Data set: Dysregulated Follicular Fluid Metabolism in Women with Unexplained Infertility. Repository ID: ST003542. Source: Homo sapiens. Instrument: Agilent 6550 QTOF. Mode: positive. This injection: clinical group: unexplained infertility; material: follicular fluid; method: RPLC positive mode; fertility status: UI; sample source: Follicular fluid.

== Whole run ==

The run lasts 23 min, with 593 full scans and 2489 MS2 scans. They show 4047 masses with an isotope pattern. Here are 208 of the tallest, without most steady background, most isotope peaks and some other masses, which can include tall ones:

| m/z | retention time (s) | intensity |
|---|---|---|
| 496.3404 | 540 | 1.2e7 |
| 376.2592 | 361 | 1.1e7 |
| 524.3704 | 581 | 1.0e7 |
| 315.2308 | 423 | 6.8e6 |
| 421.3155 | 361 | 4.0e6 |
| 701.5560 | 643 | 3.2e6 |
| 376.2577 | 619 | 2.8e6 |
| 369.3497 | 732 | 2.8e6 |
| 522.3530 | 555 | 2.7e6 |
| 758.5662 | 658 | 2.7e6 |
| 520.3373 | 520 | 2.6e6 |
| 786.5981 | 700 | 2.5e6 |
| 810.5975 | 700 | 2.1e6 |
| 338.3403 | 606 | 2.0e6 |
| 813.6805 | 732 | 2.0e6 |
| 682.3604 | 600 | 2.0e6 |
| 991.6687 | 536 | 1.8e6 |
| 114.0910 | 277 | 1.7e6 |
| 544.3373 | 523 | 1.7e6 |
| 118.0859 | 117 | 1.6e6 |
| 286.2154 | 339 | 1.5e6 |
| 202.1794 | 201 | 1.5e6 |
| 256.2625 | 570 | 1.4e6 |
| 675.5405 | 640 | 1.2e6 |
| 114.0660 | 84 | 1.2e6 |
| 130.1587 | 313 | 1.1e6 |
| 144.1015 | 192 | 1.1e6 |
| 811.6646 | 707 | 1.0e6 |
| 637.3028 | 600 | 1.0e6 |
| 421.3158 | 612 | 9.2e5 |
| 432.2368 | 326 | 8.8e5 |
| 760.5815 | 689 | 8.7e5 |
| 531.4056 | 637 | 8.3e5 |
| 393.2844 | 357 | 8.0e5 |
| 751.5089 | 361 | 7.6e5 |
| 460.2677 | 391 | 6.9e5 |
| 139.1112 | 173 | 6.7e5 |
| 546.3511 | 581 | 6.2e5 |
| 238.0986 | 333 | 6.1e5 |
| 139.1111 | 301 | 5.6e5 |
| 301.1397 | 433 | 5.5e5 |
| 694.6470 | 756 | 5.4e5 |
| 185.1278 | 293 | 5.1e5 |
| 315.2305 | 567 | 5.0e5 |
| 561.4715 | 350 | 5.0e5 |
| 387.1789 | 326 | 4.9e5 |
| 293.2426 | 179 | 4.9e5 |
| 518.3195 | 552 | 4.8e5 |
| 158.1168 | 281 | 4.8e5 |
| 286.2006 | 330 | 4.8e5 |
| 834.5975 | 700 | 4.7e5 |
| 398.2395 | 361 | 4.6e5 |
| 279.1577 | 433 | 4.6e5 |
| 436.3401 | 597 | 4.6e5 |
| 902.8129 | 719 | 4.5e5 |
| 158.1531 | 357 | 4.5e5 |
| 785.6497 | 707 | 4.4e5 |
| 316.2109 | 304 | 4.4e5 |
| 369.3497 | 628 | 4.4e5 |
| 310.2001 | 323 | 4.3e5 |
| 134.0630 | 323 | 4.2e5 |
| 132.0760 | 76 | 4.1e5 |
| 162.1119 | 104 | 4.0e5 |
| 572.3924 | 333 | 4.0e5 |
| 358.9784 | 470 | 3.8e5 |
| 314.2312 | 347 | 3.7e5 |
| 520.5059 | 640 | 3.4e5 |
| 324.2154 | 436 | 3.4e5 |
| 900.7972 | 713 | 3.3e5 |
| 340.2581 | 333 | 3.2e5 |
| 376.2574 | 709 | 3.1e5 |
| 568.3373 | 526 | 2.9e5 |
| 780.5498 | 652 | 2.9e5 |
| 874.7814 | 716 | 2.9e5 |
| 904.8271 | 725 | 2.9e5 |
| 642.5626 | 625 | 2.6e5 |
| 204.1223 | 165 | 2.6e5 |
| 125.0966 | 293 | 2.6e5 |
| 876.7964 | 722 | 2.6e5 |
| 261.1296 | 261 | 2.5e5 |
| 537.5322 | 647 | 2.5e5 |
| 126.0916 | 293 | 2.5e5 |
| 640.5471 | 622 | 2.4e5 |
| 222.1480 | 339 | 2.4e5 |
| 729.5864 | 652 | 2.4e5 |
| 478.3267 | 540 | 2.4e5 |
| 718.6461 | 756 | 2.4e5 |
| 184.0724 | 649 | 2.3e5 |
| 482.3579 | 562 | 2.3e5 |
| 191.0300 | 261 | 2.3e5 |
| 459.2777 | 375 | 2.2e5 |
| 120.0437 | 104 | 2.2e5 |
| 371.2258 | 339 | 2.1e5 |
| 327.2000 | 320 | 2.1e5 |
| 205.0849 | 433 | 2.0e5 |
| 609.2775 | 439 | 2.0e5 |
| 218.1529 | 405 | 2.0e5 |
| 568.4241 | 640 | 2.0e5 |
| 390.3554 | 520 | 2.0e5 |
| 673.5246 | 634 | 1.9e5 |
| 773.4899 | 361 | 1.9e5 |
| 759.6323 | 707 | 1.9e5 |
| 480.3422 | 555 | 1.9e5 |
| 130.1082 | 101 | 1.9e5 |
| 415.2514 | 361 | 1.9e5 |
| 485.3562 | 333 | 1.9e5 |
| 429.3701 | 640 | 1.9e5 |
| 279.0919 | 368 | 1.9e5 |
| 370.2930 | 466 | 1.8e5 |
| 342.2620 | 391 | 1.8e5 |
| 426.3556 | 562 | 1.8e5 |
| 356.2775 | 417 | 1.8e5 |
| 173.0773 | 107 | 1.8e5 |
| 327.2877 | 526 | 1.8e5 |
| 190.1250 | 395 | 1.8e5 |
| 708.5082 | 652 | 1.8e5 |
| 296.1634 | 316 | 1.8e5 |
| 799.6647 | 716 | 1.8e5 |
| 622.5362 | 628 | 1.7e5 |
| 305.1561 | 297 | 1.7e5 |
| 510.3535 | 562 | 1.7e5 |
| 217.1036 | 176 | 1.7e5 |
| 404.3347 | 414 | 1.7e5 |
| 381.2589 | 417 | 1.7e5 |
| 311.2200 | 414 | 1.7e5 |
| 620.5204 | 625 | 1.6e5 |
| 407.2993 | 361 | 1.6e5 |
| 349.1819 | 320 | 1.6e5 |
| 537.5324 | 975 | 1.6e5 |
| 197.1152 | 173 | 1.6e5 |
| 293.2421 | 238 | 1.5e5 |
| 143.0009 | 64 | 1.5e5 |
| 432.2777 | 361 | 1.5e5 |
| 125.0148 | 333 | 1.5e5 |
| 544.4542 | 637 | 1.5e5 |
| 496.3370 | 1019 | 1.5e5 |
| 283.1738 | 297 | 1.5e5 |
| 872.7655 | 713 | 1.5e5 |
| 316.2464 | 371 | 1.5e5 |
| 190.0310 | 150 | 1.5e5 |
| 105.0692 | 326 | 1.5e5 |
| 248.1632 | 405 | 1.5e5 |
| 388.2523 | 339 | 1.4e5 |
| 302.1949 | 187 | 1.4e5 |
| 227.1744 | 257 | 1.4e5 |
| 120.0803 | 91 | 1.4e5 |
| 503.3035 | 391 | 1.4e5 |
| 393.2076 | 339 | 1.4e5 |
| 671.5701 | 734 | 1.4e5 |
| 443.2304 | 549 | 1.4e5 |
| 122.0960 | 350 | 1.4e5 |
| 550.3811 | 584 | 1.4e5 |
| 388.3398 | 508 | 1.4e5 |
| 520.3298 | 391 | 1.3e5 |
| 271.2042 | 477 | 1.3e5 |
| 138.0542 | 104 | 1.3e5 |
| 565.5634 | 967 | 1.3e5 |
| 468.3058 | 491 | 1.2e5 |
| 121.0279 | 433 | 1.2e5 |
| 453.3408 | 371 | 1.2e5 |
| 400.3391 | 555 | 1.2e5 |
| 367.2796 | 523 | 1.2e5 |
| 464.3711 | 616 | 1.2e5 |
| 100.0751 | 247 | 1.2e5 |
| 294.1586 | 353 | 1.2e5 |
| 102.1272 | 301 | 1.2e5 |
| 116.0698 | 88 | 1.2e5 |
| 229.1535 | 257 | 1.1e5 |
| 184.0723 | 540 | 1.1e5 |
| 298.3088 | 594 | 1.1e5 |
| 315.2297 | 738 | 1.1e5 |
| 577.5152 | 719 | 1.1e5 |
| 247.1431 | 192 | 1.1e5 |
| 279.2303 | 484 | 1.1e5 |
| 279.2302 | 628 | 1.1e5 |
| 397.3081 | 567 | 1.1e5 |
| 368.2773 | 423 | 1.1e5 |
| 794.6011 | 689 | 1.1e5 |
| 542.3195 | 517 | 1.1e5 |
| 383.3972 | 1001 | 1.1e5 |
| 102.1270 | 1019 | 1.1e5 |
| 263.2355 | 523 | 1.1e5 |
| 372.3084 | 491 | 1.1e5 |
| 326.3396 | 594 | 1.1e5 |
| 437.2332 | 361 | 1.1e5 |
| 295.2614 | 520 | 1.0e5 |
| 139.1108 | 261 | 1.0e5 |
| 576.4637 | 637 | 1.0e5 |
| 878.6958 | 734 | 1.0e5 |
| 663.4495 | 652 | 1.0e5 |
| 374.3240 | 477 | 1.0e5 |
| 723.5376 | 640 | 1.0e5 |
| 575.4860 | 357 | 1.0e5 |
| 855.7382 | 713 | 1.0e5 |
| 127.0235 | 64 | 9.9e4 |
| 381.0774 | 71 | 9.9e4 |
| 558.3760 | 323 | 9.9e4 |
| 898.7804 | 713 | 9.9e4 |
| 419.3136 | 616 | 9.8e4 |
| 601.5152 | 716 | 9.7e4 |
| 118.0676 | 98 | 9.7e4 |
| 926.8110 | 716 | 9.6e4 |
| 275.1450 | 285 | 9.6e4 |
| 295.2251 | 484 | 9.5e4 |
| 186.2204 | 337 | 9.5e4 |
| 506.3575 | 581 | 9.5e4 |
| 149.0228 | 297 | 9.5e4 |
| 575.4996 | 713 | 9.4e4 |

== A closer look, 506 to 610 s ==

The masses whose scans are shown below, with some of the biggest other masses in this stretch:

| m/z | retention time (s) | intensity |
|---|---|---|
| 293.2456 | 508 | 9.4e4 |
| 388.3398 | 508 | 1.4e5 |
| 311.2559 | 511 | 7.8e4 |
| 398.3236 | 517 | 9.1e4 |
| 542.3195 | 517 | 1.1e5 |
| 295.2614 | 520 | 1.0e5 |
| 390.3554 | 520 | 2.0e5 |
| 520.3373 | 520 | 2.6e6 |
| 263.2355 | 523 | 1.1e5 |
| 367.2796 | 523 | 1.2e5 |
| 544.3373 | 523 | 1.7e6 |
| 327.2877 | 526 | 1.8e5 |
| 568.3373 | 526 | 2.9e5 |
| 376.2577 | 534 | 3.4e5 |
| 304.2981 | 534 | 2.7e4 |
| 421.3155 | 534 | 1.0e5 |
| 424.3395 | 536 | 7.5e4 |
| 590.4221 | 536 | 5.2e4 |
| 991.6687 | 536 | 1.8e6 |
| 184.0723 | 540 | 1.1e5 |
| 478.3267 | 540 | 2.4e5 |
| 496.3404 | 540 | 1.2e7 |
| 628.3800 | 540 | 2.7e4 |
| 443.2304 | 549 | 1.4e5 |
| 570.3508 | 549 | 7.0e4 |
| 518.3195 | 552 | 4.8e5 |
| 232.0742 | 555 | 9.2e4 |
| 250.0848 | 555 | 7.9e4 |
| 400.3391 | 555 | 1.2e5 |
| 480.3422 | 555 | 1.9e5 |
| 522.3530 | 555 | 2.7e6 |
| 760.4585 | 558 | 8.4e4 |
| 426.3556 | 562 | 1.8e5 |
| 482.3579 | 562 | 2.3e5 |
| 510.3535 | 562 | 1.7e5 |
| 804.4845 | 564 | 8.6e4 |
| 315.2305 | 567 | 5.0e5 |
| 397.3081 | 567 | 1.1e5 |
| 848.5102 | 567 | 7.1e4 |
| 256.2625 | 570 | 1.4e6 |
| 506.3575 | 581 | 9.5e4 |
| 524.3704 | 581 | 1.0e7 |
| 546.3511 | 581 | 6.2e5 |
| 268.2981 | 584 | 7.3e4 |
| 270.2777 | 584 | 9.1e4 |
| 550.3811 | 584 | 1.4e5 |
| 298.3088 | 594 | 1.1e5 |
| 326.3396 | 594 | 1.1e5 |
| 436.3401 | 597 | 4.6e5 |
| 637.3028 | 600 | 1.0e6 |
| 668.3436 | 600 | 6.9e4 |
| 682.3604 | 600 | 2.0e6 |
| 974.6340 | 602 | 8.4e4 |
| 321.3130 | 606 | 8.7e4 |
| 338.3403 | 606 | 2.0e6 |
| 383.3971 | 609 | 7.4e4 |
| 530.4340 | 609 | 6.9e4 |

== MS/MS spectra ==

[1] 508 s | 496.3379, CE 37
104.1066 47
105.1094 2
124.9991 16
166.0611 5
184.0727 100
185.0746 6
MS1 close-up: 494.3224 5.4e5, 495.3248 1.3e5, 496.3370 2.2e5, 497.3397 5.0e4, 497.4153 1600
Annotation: Level 3: LPC 16:0 | C24H50NO7P | [M+H]+. Branching and the place of the chain on the backbone are not determined.
Annotated peaks: m/z 184.0727 C5H15NO4P+; m/z 166.0611 C5H13NO3P+; m/z 124.9991 C2H6O4P+; m/z 104.1066 C5H14NO+

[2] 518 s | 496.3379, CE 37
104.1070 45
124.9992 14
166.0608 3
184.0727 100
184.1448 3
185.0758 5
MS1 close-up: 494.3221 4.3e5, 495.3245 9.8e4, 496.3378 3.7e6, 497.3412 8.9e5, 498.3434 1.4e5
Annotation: Level 3: LPC 16:0 | C24H50NO7P | [M+H]+. The spectrum gives chain length, not branching or attachment site.
Annotated peaks: m/z 184.0727 C5H15NO4P+; m/z 124.9992 C2H6O4P+; m/z 104.1070 C5H14NO+

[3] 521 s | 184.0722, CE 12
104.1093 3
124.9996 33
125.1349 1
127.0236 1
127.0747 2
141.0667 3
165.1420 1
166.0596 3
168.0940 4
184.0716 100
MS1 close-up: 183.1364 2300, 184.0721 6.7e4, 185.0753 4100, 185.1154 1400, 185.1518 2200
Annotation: This mass peaks at the same time as that of scan 1, whose fragments include this mass, so it may be a piece formed before the scan. From this scan alone: Ion formula C5H15NO4P+; adduct and structure open. A better scan would help confirm this. (p = 0.98).
Annotated peaks: m/z 184.0716 precursor; m/z 141.0667 C4H14O3P+; m/z 124.9996 C2H6O4P+

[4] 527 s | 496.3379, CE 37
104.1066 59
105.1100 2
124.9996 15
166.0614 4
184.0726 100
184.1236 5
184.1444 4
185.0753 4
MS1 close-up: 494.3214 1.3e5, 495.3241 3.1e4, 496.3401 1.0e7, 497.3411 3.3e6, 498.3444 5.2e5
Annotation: Lipid: LPC 16:0 (C24H50NO7P, [M+H]+).
Annotated peaks: m/z 184.0726 C5H15NO4P+; m/z 166.0614 C5H13NO3P+; m/z 124.9996 C2H6O4P+; m/z 104.1066 C5H14NO+

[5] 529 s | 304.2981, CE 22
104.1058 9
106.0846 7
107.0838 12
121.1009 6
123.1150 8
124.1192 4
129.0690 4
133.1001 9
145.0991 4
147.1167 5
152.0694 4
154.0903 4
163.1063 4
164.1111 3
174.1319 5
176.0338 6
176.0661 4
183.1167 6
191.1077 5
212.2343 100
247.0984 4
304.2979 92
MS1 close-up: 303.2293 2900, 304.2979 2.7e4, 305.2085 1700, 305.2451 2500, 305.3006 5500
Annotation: Ion formula C21H38N+; adduct and structure open. A better scan would help confirm this. Much of the strong signal is not assigned to this ion.

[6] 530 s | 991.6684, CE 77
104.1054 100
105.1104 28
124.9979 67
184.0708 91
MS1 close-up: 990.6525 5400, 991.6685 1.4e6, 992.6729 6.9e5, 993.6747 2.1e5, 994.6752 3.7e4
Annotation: Probably LPC 16:0, C24H50NO7P, as [2M+H]+. This ion alone may not settle the call. (p = 0.72).
Annotated peaks: m/z 124.9979 C4HN2O3+; m/z 104.1054 C5H14NO+

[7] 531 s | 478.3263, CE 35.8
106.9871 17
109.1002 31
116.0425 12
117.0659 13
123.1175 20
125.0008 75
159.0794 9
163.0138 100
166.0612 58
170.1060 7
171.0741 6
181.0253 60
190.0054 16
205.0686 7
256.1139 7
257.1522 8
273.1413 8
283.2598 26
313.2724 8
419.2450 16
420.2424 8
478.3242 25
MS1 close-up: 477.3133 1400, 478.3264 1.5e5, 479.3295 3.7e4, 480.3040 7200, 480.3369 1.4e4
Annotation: A weak lead: LPC 16:0, C24H50NO7P, [M+H-H2O]+. This ion alone may not settle the call. (p = 0.68).
Annotated peaks: m/z 478.3242 precursor; m/z 313.2724 C19H37O3+; m/z 257.1522 C17H21O2+; m/z 181.0253 C5H10O5P+; m/z 166.0612 C5H13NO3P+; m/z 163.0138 C5H8O4P+; m/z 159.0794 C11H11O+; m/z 109.1002 C8H13+

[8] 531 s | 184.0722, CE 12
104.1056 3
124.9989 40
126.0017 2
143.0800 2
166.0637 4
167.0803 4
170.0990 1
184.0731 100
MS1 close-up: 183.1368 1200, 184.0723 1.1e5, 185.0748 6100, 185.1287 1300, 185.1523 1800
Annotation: This mass peaks at the same time as that of scan 1, whose fragments include this mass, so it may be a piece formed before the scan. Going by this scan only: Ion formula C5H15NO4P+; adduct and structure open. Possibly formed in the source. (p = 1.00).
Annotated peaks: m/z 184.0731 precursor; m/z 124.9989 C2H6O4P+; m/z 104.1056 C5H14NO+

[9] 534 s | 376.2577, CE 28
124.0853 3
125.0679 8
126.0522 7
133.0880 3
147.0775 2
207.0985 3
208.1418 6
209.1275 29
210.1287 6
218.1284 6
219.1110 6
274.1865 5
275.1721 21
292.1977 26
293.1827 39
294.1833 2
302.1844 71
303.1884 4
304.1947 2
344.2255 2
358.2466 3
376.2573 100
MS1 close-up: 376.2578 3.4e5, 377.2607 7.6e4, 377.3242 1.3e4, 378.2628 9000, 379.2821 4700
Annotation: Best ion formula, uncertain: C21H34N3O3+. A better scan would help confirm this.

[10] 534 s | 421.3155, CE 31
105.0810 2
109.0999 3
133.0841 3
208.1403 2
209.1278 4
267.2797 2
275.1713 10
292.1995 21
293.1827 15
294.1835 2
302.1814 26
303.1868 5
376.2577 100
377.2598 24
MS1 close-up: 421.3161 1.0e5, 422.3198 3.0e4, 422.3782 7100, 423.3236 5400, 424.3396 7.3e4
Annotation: Neutral losses: C2H7N to 376.2577. Ranked ion formulas (unconfirmed): C23H41N4O3+, score 0.20.

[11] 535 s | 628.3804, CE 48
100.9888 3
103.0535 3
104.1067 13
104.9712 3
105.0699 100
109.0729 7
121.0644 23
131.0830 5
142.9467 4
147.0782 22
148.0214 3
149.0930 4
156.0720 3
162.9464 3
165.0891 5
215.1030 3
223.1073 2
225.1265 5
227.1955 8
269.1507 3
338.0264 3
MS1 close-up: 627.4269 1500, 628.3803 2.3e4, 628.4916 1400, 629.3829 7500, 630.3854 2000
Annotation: Small ions: 121.0644 C8H9O+, 105.0699 C8H9+, 104.1067 C5H14NO+.

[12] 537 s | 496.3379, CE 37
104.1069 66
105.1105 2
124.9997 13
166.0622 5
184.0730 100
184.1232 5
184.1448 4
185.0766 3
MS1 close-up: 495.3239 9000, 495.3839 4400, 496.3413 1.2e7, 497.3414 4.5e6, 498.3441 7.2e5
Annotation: Lipid: LPC 16:0 (C24H50NO7P, [M+H]+).
Annotated peaks: m/z 184.0730 C5H15NO4P+; m/z 166.0622 C5H13NO3P+; m/z 124.9997 C2H6O4P+; m/z 104.1069 C5H14NO+

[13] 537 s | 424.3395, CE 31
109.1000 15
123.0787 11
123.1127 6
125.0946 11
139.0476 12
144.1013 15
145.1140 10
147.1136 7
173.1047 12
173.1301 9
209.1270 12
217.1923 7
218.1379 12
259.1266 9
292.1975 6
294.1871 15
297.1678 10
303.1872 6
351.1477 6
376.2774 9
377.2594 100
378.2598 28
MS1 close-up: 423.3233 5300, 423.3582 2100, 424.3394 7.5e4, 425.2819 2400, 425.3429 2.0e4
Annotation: Best ion formula, uncertain: C25H46NO4+. Much of the strong signal is not assigned to this ion.

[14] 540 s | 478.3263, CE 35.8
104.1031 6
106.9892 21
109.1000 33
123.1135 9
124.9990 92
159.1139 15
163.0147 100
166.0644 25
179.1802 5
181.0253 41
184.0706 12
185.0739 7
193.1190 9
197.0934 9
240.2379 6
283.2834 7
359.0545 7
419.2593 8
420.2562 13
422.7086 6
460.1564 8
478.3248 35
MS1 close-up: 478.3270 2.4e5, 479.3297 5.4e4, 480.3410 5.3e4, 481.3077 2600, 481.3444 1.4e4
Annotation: Ion formula C24H49NO6P+; adduct and structure open. (p = 0.97). Likely class: Glycerophospholipids.
Annotated peaks: m/z 478.3248 precursor; m/z 197.0934 C7H18O4P+; m/z 181.0253 C5H10O5P+; m/z 166.0644 C12H8N+; m/z 163.0147 C5H8O4P+; m/z 124.9990 C2H6O4P+; m/z 109.1000 C8H13+; m/z 106.9892 C2H4O3P+

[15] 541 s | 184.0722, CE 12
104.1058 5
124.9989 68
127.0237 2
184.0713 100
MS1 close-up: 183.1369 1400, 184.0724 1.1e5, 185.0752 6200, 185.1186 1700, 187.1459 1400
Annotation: This mass peaks at the same time as that of scan 1, which has this ion among its fragments, so it may be a piece formed before the scan. Without that clue: Ion formula C5H15NO4P+; adduct and structure open. Possibly formed in the source. (p = 1.00).
Annotated peaks: m/z 184.0713 precursor; m/z 124.9989 C2H6O4P+; m/z 104.1058 C5H14NO+

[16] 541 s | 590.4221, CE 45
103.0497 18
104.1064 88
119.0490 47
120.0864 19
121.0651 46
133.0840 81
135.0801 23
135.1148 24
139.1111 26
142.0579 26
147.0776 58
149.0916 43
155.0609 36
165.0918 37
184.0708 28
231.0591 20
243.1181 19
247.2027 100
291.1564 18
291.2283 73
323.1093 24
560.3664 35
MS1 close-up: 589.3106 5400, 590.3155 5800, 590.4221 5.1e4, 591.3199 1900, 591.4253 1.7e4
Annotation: Small ions: 139.1111 C9H15O+, 135.0801 C9H11O+, 104.1064 C5H14NO+, 103.0497 C3H7N2O2+.

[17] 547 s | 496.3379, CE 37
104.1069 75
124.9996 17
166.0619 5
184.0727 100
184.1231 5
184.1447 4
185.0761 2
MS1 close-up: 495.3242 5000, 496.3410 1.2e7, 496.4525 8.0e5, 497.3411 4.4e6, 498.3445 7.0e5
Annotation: Fragments are those of a lysophosphatidylcholine. Mass fits LPC 16:0, C24H50NO7P, as [M+H]+.
Annotated peaks: m/z 184.0727 C5H15NO4P+; m/z 166.0619 C5H13NO3P+; m/z 124.9996 C2H6O4P+; m/z 104.1069 C5H14NO+

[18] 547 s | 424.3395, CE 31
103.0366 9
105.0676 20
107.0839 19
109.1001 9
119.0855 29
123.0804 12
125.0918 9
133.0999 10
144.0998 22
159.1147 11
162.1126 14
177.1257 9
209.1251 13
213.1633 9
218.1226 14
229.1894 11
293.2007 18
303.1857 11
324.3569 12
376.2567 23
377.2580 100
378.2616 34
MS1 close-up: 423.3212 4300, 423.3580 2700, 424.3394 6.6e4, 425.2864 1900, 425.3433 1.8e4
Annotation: Best ion formula, uncertain: C25H46NO4+. Much of the strong signal is not assigned to this ion.

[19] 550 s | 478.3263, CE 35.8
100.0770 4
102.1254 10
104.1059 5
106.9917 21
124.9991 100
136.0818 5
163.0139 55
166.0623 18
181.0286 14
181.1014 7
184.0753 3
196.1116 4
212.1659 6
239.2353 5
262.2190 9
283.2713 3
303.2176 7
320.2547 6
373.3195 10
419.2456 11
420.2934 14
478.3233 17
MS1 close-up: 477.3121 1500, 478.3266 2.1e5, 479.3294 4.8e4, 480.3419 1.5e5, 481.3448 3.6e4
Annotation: Ion formula C24H49NO6P+; adduct and structure open. (p = 0.97). Likely class: Glycerophospholipids.
Annotated peaks: m/z 478.3233 precursor; m/z 239.2353 C16H31O+; m/z 196.1116 C14H14N+; m/z 166.0623 C5H13NO3P+; m/z 163.0139 C5H8O4P+; m/z 124.9991 C2H6O4P+; m/z 104.1059 C5H14NO+

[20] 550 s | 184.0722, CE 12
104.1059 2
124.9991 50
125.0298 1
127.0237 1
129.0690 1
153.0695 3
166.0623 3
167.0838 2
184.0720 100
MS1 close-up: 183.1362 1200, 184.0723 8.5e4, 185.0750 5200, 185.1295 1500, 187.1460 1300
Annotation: This mass peaks at the same time as that of scan 1, whose fragments include this mass, so it may be a piece formed before the scan. Going by this scan only: Ion formula C5H15NO4P+; adduct and structure open. Possibly formed in the source. (p = 1.00).
Annotated peaks: m/z 184.0720 precursor; m/z 166.0623 C5H13NO3P+; m/z 124.9991 C2H6O4P+

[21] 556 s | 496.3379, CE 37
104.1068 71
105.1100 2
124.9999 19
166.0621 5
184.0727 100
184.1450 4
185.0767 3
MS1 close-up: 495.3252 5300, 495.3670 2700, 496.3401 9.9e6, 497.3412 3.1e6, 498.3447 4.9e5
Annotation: [M+H]+ of LPC 16:0, C24H50NO7P (rule-based lipid annotation).
Annotated peaks: m/z 184.0727 C5H15NO4P+; m/z 166.0621 C5H13NO3P+; m/z 124.9999 C2H6O4P+; m/z 104.1068 C5H14NO+

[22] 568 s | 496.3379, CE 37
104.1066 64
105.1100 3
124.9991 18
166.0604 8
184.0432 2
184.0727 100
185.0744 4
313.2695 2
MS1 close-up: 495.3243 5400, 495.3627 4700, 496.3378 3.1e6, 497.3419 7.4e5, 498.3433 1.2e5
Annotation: [M+H]+ of LPC 16:0, C24H50NO7P (rule-based lipid annotation). The spectrum gives chain length, not branching or attachment site.
Annotated peaks: m/z 184.0727 C5H15NO4P+; m/z 124.9991 C2H6O4P+; m/z 104.1066 C5H14NO+

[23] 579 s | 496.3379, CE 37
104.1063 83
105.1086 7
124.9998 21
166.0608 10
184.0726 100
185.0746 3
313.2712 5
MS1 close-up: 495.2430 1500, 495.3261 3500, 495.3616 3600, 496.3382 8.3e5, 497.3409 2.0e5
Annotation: Lipid: LPC 16:0 (C24H50NO7P, [M+H]+). The spectrum gives chain length, not branching or attachment site.
Annotated peaks: m/z 313.2712 C19H37O3+; m/z 184.0726 C5H15NO4P+; m/z 124.9998 C2H6O4P+; m/z 104.1063 C5H14NO+

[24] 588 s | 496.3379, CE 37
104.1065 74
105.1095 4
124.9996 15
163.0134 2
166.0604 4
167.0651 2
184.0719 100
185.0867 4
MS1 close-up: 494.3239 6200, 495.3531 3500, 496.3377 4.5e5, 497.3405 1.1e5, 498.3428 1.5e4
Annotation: Level 3: LPC 16:0 | C24H50NO7P | [M+H]+.
Annotated peaks: m/z 184.0719 C5H15NO4P+; m/z 124.9996 C2H6O4P+; m/z 104.1065 C5H14NO+

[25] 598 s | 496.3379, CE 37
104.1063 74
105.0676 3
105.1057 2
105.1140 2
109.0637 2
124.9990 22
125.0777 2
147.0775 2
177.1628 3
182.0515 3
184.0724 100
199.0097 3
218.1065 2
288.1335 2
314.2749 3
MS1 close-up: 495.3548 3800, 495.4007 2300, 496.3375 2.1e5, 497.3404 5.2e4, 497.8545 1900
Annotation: [M+H]+ of LPC 16:0, C24H50NO7P (rule-based lipid annotation).
Annotated peaks: m/z 184.0724 C5H15NO4P+; m/z 124.9990 C2H6O4P+; m/z 104.1063 C5H14NO+

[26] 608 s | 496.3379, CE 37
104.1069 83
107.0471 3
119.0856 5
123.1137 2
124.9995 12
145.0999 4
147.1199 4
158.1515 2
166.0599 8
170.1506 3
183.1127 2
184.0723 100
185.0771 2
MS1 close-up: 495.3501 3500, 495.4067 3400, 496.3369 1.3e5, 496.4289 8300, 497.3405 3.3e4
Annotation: [M+H]+ of LPC 16:0, C24H50NO7P (rule-based lipid annotation). The spectrum gives chain length, not branching or attachment site.
Annotated peaks: m/z 184.0723 C5H15NO4P+; m/z 124.9995 C2H6O4P+; m/z 119.0856 C9H11+; m/z 104.1069 C5H14NO+

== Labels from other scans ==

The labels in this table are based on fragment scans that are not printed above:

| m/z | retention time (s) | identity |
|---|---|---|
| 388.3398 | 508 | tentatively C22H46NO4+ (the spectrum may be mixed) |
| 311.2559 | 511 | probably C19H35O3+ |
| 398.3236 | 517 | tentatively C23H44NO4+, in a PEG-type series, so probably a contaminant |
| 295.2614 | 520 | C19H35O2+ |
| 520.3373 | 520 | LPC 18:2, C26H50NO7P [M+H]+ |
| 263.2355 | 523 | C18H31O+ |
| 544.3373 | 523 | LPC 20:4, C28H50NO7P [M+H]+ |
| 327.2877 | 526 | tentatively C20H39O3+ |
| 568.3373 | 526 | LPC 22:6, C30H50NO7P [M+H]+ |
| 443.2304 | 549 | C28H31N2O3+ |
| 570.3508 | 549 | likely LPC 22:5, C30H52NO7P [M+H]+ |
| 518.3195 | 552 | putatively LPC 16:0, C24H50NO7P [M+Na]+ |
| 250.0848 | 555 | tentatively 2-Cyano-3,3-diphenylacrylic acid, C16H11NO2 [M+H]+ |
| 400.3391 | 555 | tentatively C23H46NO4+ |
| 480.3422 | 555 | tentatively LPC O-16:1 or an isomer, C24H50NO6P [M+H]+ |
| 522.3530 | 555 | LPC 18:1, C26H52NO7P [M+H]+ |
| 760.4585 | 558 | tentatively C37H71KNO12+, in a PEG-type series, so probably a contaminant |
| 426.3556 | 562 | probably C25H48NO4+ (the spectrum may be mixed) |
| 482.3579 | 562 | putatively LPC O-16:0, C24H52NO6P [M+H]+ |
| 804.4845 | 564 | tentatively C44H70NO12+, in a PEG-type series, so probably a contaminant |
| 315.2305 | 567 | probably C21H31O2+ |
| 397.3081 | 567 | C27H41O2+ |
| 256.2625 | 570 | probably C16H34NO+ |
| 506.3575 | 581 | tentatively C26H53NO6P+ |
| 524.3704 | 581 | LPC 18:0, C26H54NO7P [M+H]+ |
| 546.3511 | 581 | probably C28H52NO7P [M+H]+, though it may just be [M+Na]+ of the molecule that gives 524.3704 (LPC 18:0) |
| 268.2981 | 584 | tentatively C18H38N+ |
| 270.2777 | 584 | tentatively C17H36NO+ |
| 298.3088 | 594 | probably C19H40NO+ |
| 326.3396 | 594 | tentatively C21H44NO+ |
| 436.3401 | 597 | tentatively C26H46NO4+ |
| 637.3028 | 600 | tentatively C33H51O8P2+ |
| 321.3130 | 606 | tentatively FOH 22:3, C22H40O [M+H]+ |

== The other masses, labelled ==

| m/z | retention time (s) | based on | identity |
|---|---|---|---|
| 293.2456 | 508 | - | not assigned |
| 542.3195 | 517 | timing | probably [M+Na]+ of the molecule that gives 520.3373 (LPC 18:2) |
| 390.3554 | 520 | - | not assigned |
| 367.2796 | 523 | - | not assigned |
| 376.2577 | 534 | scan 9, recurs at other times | tentatively C21H34N3O3+ (perhaps background, or a peak's tail) |
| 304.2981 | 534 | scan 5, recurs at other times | probably C21H38N+ (the spectrum may be mixed) (perhaps background, or a peak's tail) |
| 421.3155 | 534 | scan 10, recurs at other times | not assigned (perhaps background, or a peak's tail) |
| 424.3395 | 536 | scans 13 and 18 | tentatively C25H46NO4+ (the spectrum may be mixed) |
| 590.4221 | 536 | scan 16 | not assigned |
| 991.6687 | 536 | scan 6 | likely LPC 16:0, C24H50NO7P [2M+H]+ |
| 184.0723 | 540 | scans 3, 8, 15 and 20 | probably C5H15NO4P+ |
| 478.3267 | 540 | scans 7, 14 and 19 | tentatively LPC 16:0, C24H50NO7P [M+H-H2O]+ |
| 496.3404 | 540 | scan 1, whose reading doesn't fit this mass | not assigned |
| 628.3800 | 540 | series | probably an ethoxylated polymer, in a series with steps of C2H4O |
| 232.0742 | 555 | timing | probably [M+H-H2O]+ of the molecule that gives 250.0848 (tentatively 2-Cyano-3,3-diphenylacrylic acid) |
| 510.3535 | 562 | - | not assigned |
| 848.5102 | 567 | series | probably an ethoxylated polymer, in a series with steps of C2H4O |
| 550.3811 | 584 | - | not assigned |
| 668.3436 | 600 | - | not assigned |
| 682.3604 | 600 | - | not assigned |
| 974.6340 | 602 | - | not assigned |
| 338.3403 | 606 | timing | probably [M+NH4]+ of the molecule that gives 321.3130 (tentatively FOH 22:3) |
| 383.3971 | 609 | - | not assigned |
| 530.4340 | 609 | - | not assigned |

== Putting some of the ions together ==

- At 520 s, 2 masses probably come from one molecule, LPC 18:2 (C26H50NO7P): 520.3373 [M+H]+ and 542.3195 [M+Na]+.
- At 555 s, 2 masses probably come from one molecule, tentatively 2-Cyano-3,3-diphenylacrylic acid (C16H11NO2): 250.0848 [M+H]+ and 232.0742 [M+H-H2O]+.
- At 606 s, 2 masses probably come from one molecule, tentatively FOH 22:3 (C22H40O): 321.3130 [M+H]+ and 338.3403 [M+NH4]+.